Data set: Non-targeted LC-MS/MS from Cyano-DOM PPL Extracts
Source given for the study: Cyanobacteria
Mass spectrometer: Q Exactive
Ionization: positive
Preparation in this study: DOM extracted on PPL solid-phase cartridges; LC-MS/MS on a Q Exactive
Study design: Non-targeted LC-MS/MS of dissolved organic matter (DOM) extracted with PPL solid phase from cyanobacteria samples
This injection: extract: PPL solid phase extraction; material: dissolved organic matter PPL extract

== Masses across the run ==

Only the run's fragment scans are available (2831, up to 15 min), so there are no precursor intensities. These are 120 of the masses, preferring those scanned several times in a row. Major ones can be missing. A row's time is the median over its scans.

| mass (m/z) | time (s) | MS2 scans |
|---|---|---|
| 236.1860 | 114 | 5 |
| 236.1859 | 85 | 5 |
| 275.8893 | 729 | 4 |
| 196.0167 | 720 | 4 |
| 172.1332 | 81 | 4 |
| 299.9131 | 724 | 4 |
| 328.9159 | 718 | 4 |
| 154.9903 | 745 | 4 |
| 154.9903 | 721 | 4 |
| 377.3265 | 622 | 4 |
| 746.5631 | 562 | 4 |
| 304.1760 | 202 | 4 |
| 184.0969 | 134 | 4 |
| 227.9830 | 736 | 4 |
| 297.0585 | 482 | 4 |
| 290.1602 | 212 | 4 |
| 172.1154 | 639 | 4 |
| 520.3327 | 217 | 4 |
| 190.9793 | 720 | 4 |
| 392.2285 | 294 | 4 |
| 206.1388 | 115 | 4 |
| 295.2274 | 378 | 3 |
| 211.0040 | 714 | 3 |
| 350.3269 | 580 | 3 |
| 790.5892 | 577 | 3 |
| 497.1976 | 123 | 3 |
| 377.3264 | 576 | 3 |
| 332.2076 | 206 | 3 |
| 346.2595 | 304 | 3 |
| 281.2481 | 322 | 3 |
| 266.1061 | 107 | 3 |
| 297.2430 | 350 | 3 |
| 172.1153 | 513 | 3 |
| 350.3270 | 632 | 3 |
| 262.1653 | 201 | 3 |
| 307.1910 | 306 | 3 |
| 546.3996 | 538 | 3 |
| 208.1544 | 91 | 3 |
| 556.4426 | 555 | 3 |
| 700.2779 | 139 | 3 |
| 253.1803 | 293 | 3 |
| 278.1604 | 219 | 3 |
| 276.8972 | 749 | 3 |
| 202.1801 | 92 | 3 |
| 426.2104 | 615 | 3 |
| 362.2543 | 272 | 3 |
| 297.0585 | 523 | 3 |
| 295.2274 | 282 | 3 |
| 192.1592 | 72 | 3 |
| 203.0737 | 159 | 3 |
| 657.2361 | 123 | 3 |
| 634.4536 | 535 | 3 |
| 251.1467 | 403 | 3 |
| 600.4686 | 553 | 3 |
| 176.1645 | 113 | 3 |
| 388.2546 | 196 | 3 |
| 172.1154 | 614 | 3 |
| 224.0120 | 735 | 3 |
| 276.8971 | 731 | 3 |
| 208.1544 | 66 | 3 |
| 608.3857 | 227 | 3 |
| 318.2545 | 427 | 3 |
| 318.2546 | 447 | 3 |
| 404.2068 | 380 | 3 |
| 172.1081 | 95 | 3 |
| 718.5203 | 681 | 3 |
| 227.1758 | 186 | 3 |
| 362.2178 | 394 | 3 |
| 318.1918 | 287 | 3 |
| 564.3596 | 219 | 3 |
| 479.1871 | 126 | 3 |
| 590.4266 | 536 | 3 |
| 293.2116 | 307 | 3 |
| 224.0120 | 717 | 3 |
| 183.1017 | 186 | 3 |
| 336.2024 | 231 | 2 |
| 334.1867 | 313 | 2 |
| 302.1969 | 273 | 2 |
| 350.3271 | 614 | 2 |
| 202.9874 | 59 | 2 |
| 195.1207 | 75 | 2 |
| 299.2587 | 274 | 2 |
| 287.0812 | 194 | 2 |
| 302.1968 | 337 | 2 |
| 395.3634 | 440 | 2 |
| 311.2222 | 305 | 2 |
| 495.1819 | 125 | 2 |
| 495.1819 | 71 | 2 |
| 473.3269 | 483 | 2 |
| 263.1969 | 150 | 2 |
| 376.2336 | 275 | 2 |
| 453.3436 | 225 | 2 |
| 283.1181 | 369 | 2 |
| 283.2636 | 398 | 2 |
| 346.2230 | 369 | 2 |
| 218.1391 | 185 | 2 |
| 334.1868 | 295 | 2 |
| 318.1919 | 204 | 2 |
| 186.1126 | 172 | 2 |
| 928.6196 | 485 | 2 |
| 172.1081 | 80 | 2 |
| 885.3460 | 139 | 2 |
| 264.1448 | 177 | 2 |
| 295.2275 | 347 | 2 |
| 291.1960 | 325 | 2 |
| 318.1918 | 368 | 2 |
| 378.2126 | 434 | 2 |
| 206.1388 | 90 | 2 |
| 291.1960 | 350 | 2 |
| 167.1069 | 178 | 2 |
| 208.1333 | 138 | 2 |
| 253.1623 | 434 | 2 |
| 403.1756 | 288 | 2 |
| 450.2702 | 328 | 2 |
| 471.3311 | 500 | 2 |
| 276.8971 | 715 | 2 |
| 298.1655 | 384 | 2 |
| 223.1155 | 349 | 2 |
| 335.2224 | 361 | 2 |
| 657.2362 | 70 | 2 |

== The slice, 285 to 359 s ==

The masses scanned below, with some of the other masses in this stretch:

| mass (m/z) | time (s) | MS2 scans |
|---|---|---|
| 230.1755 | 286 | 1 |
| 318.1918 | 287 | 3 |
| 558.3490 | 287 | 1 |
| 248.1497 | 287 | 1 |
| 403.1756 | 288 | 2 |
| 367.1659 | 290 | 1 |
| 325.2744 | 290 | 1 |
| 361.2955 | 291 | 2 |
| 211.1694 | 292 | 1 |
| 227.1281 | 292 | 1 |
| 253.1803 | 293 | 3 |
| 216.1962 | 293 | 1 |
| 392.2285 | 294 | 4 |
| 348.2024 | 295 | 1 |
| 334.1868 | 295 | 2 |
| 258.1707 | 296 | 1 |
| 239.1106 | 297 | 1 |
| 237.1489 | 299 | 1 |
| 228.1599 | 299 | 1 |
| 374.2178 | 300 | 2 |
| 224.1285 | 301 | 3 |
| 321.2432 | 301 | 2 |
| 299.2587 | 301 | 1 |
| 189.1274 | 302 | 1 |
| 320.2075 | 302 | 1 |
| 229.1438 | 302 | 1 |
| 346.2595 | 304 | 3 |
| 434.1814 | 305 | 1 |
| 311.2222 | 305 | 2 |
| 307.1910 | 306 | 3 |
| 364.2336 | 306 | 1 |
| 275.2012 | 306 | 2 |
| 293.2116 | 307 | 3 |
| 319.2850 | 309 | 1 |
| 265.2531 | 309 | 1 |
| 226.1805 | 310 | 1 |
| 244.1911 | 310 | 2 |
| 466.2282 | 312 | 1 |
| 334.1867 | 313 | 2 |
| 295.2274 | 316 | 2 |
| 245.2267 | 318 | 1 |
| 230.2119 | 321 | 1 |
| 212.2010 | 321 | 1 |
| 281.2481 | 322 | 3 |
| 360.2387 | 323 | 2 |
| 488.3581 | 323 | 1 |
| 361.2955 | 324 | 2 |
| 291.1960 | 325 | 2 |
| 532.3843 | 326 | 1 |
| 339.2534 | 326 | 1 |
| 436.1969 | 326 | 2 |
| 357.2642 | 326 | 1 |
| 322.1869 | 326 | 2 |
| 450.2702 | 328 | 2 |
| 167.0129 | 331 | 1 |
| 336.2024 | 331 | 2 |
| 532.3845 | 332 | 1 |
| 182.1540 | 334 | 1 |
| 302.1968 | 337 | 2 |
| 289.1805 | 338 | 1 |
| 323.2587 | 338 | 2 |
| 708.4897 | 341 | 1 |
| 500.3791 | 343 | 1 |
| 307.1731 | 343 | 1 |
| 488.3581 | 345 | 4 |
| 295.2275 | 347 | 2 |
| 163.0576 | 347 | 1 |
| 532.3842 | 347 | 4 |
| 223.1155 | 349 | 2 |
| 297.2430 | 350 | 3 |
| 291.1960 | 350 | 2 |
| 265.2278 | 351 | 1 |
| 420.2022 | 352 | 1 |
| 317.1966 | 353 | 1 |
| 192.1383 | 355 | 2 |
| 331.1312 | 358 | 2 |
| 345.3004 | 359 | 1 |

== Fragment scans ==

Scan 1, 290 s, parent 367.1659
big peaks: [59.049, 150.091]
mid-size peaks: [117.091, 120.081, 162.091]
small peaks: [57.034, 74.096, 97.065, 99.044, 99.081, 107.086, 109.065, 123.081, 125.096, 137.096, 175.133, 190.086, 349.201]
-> Fragment formulas: 150.091 C9H12NO+, 120.081 C8H10N+, 117.091 C6H13O2+, 59.049 C3H7O+. Composition C21H23N2O4+; not identified further. Confidence 1.00.

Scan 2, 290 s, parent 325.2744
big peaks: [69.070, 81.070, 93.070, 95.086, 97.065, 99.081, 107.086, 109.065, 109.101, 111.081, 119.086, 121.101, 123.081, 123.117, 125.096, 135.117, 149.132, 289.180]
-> Composition C20H37O3+; not identified further. Confidence 1.00.

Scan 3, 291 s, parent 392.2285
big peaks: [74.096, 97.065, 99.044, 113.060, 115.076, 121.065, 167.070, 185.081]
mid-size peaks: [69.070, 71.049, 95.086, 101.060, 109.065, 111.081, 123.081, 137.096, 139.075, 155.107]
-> Best ion formula, uncertain: C18H34NO8+. Confidence 0.81.

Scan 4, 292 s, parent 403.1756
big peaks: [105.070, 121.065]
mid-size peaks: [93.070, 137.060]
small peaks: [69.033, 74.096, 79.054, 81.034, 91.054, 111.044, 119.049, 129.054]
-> Likely formula C22H26O7 ([M+H]+, ion C22H27O7+). Confidence 0.81.
Chance of each structure for C22H26O7 [M+H]+: Cc1ccc(C2OC3COC(c4ccc(CO)cc4)OC3C(C(O)CO)O2)cc1 (in silico) (0.15); other (0.85)

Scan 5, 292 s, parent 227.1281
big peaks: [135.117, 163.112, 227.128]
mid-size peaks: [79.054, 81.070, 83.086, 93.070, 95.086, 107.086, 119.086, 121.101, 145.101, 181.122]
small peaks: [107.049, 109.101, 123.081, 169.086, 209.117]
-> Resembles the [M+H]+ spectrum of Dodecanedioic acid (O=C(O)CCCCCCCCCCC(=O)O, m/z 231.1591); the precursor differs by -H4. That gives C12H18O4 ([M+H]+). The scaffold is a hypothesis.

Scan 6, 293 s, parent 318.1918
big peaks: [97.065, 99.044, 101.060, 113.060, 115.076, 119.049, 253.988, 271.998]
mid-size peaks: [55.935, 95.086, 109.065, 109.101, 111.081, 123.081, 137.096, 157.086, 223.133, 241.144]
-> Best ion formula, uncertain: C15H28NO6+. Confidence 0.56.
Chance of each structure for C15H24O6 [M+NH4]+: C=CC(C)C1(CC)OC(OC(C)=O)C(OC(C)=O)C1OC (0.04); CC=COC1C(C2COC(C)(C)O2)OC2OC(C)(C)OC21 (0.03); C=CCOC1C(C2COC(C)(C)O2)OC2OC(C)(C)OC21 (0.03); other (0.90)

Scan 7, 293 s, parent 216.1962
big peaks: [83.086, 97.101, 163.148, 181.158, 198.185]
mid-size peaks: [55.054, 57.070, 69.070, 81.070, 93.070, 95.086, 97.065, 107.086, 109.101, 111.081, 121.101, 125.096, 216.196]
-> Composition C12H26NO2+; not identified further. Confidence 1.00. Class: Fatty Acyls.

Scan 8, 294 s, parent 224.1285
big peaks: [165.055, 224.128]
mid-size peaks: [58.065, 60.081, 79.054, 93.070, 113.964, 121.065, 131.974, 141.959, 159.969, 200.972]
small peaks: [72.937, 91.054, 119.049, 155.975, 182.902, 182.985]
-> Neutral losses: C3H9N to 165.055. Assigned product ions: 165.055 C9H9O3+, 121.065 C8H9O+, 93.070 C7H9+, 79.054 C6H7+, 60.081 C3H10N+, 58.065 C3H8N+. Composition C12H18NO3+; not identified further.

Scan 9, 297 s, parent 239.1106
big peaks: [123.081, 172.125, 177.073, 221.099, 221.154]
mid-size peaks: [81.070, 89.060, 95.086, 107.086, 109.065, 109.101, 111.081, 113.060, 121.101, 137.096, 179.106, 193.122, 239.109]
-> Neutral losses: H2O to 221.099. Best ion formula, uncertain: C13H19O2S+. This spectrum alone may not be enough to confirm it. Confidence 0.81.

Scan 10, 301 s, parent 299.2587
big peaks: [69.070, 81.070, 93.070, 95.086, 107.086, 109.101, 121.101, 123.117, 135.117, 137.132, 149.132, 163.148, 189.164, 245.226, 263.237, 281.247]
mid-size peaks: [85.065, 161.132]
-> Assigned ions: 95.086 C7H11+, 81.070 C6H9+. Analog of FA 18:2; mass difference +18.0106, +H2O. That gives C18H35O3+. Suggests water added: a hydrated form, or a less dehydrated ion of the same compound. The link is tentative.

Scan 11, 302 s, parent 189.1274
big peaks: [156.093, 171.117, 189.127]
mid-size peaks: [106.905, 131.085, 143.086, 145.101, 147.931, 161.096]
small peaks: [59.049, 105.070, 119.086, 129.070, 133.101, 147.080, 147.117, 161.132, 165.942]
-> Composition C13H17O+; not identified further. Confidence 1.00.

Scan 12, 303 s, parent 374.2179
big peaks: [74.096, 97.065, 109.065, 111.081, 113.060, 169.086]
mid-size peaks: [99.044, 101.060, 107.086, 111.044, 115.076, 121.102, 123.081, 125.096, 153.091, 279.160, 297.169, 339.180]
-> Neutral losses: H2O + NH3 to 339.180. Best ion formula, uncertain: C18H32NO7+. Confidence 0.80.

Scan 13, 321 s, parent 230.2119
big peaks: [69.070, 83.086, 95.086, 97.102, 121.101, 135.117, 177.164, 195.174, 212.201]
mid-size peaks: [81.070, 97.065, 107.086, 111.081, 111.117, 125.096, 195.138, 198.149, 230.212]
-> Composition C13H28NO2+; not identified further. Confidence 0.99. Class: Fatty Acyls.

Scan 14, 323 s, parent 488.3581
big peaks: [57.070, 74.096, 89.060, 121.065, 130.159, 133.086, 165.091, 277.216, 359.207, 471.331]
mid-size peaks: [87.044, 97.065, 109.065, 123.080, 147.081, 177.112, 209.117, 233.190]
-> Neutral losses: NH3 to 471.331. Best ion formula, uncertain: C26H50NO7+. Confidence 0.90.

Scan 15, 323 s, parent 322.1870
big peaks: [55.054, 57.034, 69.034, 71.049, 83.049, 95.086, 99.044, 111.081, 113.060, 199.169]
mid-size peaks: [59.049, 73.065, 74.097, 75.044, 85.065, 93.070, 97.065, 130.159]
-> Likely formula C14H24O7 ([M+NH4]+, ion C14H28NO7+). Confidence 0.79.

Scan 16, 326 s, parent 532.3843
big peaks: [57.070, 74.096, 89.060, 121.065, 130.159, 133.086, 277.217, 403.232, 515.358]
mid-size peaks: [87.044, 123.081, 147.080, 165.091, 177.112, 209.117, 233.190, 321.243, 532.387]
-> Neutral losses: NH3 to 515.358. Best ion formula, uncertain: C28H54NO8+. Confidence 0.83.

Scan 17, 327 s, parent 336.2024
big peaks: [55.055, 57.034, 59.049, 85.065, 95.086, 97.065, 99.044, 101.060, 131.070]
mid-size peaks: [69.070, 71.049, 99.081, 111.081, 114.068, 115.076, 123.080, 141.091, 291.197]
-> Likely formula C15H26O7 ([M+NH4]+, ion C15H30NO7+). Confidence 0.84.

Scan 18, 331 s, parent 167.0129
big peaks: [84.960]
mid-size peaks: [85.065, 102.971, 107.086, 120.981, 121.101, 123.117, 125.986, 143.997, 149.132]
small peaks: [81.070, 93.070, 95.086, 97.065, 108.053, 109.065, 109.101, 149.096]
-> Likely calcium adduct ion: CaC5H7N2O2+. Confidence 0.54.

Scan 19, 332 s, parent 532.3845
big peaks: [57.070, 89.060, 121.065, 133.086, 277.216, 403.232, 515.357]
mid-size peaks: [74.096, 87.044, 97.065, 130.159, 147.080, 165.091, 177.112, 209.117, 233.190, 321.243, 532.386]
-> Neutral losses: NH3 to 515.357. Best ion formula, uncertain: C28H54NO8+. Confidence 0.83.

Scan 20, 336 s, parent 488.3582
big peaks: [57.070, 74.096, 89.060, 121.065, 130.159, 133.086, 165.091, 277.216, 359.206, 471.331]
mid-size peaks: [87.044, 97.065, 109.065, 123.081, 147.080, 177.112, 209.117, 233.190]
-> Neutral losses: NH3 to 471.331. Best ion formula, uncertain: C26H50NO7+. Confidence 0.90.

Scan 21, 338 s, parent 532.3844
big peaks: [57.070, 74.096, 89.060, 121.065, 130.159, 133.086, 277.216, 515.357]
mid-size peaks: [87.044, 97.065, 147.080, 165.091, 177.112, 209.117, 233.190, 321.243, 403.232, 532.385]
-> Neutral losses: NH3 to 515.357. Best ion formula, uncertain: C28H54NO8+. Confidence 0.83.

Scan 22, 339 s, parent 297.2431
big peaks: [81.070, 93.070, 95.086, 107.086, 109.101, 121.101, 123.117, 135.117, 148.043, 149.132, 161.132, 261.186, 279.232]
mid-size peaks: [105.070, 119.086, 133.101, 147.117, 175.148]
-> Neutral losses: H2O to 279.232. Peaks explained: 123.117 C9H15+, 109.101 C8H13+, 95.086 C7H11+, 81.070 C6H9+. Composition C18H33O3+; not identified further. Confidence 1.00.

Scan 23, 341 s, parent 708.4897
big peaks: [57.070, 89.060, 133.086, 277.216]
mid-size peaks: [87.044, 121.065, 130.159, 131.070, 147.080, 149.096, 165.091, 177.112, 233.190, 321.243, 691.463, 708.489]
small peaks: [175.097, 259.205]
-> Neutral losses: NH3 to 691.463. Peaks explained: 277.216 C18H29O2+, 233.190 C16H25O+, 177.112 C8H17O4+, 133.086 C6H13O3+, 89.060 C4H9O2+, 57.070 C4H9+. Tentatively Octoxynol-11, CC(C)(C)CC(C)(C)c1ccc(OCCOCCOCCOCCOCCOCCOCCOCCOCCOCCOCCO)cc1 (C36H66O12, [M+NH4]+). Confidence 0.65. Class: Benzene and substituted derivatives.
Chance of each structure for C36H66O12 [M+NH4]+: Octoxynol-11, CC(C)(C)CC(C)(C)c1ccc(OCCOCCOCCOCCOCCOCCOCCOCCOCCOCCOCCO)cc1 (0.65); CCCCCCCCc1ccc(OCCOCCOCCOCCOCCOCCOCCOCCOCCOCCOCCO)cc1 (0.03); other (0.32)

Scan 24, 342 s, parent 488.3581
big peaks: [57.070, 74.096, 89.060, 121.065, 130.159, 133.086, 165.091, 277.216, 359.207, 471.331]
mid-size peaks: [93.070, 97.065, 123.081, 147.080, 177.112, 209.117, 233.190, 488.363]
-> Neutral losses: NH3 to 471.331. Fragments: 471.331 C26H47O7+, 359.207 C18H31O7+, 233.190 C16H25O+, 165.091 C10H13O2+, 121.065 C8H9O+, 57.070 C4H9+. Best ion formula, uncertain: C26H50NO7+. Confidence 0.90.

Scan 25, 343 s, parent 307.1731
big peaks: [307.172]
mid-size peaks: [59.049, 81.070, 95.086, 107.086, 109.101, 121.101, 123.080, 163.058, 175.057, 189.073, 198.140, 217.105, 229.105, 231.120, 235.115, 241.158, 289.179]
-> Fragments with one fitting formula: 121.101 C9H13+, 109.101 C8H13+, 95.086 C7H11+, 81.070 C6H9+, 59.049 C3H7O+. Ranked ion formulas (unconfirmed): C18H27O2S+ 0.77.

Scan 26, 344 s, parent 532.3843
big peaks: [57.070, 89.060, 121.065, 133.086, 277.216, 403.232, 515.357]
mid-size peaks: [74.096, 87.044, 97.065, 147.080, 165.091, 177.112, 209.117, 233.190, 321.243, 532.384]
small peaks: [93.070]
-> Neutral losses: NH3 to 515.357. Fragment formulas: 515.357 C28H51O8+, 403.232 C20H35O8+, 277.216 C18H29O2+, 165.091 C10H13O2+, 121.065 C8H9O+, 57.070 C4H9+. Tentatively CC(C)(C)CC(C)(C)c1ccc(OCCOCCOCCOCCOCCOCCOCCO)cc1 (C28H50O8, [M+NH4]+). Confidence 0.67.
Chance of each structure for C28H50O8 [M+NH4]+: CC(C)(C)CC(C)(C)c1ccc(OCCOCCOCCOCCOCCOCCOCCO)cc1 (0.67); other (0.33)

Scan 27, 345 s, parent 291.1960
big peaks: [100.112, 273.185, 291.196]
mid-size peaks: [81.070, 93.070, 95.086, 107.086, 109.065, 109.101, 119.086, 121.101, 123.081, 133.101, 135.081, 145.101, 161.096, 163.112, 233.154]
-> Neutral losses: H2O to 273.185. Assigned ions: 273.185 C18H25O2+, 81.070 C6H9+. Composition C18H27O3+; not identified further. Confidence 0.99.
Chance of each structure for C18H26O3 [M+H]+: 15,16-bisnor-13-oxo-8(17),11Elabdadien-19-oic acid, C=C1CCC2C(C)(C(=O)O)CCCC2(C)C1C=CC(C)=O (0.19); CC(=O)C=CC=C(C)C1C=C2C(C)(C)CCCC2(C)OO1 (0.04); other (0.77)

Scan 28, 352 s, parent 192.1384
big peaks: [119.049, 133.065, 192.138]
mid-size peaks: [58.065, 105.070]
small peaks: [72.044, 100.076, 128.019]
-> Neutral losses: C3H9N to 133.065. Fragment formulas: 133.065 C9H9O+, 119.049 C8H7O+. Likely DEET, CCN(CC)C(=O)c1cccc(C)c1 (C12H17NO, [M+H]+). Confidence 0.85. Class: Benzene and substituted derivatives.
Chance of each structure for C12H17NO [M+H]+: DEET, CCN(CC)C(=O)c1cccc(C)c1 (0.85); N,N-diethyl-4-methylbenzamide, CCN(CC)C(=O)c1ccc(C)cc1 (0.03); other (0.12)

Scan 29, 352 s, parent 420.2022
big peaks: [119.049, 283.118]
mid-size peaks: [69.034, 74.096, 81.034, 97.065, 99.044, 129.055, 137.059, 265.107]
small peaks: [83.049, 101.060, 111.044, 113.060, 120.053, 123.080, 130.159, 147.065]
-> Likely formula C22H26O7 ([M+NH4]+, ion C22H30NO7+). Confidence 0.84.

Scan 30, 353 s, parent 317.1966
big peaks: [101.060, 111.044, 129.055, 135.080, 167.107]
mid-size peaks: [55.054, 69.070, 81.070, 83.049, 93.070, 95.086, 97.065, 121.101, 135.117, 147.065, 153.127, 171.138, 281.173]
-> Likely formula C16H28O6 ([M+H]+, ion C16H29O6+). Confidence 0.78.

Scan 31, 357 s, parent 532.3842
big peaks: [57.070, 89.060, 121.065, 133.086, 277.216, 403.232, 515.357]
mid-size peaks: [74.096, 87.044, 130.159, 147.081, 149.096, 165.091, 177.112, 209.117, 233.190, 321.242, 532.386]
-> Neutral losses: NH3 to 515.357. Fragment formulas: 515.357 C28H51O8+, 277.216 C18H29O2+, 57.070 C4H9+. Best ion formula, uncertain: C28H54NO8+. Confidence 0.83.

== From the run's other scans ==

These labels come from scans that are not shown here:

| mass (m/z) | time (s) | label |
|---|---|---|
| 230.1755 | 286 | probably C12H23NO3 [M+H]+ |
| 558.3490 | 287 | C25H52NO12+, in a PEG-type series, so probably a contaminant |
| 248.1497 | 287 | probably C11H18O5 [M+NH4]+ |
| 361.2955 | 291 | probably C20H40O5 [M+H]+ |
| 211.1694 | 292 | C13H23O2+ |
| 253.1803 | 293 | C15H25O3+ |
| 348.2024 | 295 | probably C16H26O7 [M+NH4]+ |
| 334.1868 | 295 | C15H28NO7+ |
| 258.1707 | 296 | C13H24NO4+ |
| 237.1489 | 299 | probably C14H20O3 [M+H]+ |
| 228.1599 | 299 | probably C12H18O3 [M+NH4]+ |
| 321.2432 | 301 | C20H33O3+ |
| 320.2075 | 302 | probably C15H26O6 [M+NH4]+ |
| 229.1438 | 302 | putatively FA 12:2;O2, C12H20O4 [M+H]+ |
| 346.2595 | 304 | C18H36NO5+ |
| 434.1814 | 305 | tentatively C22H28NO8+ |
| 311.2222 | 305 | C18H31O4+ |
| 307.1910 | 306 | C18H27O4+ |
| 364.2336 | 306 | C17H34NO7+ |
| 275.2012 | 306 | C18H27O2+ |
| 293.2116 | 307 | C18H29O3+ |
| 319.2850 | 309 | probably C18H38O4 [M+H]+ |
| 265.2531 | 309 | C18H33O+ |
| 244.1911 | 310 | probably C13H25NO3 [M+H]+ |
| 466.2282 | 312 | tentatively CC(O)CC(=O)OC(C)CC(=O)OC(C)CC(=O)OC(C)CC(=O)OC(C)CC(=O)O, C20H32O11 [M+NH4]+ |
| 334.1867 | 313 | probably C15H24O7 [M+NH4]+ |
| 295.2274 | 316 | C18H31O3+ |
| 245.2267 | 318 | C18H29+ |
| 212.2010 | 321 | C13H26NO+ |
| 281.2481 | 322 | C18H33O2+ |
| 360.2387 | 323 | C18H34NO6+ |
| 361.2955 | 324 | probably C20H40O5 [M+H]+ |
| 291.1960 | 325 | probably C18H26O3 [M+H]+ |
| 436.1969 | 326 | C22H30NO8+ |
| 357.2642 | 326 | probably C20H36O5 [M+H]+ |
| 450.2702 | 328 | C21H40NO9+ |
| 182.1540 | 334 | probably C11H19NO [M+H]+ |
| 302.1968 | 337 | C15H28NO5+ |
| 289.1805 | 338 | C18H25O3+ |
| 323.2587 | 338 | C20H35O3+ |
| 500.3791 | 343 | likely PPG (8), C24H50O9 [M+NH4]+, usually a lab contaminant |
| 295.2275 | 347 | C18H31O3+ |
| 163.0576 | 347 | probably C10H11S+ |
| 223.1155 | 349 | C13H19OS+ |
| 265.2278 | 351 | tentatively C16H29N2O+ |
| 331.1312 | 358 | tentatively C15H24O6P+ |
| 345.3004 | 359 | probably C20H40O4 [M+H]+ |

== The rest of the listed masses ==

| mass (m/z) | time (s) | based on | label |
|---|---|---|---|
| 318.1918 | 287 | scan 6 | tentatively C15H28NO6+ |
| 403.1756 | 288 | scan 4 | probably C22H26O7 [M+H]+ |
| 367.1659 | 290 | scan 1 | C21H23N2O4+ |
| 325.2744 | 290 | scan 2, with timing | probably [M+H-2H2O]+ of the molecule that gives 361.2955 (C20H40O5) |
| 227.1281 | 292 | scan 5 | probably C12H18O4 [M+H]+ |
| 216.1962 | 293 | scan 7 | C12H26NO2+ |
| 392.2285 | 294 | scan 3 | tentatively C18H34NO8+ |
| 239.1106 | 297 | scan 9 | tentatively C13H19O2S+ |
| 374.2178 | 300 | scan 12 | tentatively C18H32NO7+ |
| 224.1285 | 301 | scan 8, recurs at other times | probably C12H18NO3+ (perhaps background, or a peak's tail) |
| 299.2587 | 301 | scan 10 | C18H35O3+ |
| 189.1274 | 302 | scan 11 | C13H17O+ |
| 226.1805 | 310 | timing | probably [M+H-H2O]+ of the molecule that gives 244.1911 (C13H25NO3) |
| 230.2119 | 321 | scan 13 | C13H28NO2+ |
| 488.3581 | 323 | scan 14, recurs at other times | tentatively C26H50NO7+ (perhaps background, or a peak's tail) |
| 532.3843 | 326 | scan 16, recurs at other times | tentatively C28H54NO8+ (perhaps background, or a peak's tail) |
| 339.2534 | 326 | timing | probably [M+H-H2O]+ of the molecule that gives 357.2642 (C20H36O5) |
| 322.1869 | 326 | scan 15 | probably C14H24O7 [M+NH4]+ |
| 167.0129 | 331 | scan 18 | probably a calcium adduct ion |
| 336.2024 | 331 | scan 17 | probably C15H26O7 [M+NH4]+ |
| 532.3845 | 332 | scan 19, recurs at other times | tentatively C28H54NO8+ (perhaps background, or a peak's tail) |
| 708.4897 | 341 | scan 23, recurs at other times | tentatively Octoxynol-11, C36H66O12 [M+NH4]+, usually a lab contaminant (perhaps background, or a peak's tail) |
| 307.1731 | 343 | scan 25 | unknown |
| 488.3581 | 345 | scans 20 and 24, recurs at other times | tentatively C26H50NO7+ (perhaps background, or a peak's tail) |
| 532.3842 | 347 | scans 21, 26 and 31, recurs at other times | tentatively CC(C)(C)CC(C)(C)c1ccc(OCCOCCOCCOCCOCCOCCOCCO)cc1, C28H50O8 [M+NH4]+, usually a lab contaminant (perhaps background, or a peak's tail) |
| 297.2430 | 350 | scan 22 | C18H33O3+ |
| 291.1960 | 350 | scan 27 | C18H27O3+ |
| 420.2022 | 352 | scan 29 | probably C22H26O7 [M+NH4]+ |
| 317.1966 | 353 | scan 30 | probably C16H28O6 [M+H]+ |
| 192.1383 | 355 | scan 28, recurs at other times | likely DEET, C12H17NO [M+H]+ (perhaps background, or a peak's tail) |

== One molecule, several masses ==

- At 291 s, 2 masses probably come from one molecule, C20H40O5: 361.2955 [M+H]+ and 325.2744 [M+H-2H2O]+.
- At 310 s, 2 masses probably come from one molecule, C13H25NO3: 244.1911 [M+H]+ and 226.1805 [M+H-H2O]+.
- At 326 s, 2 masses probably come from one molecule, C20H36O5: 357.2642 [M+H]+ and 339.2534 [M+H-H2O]+.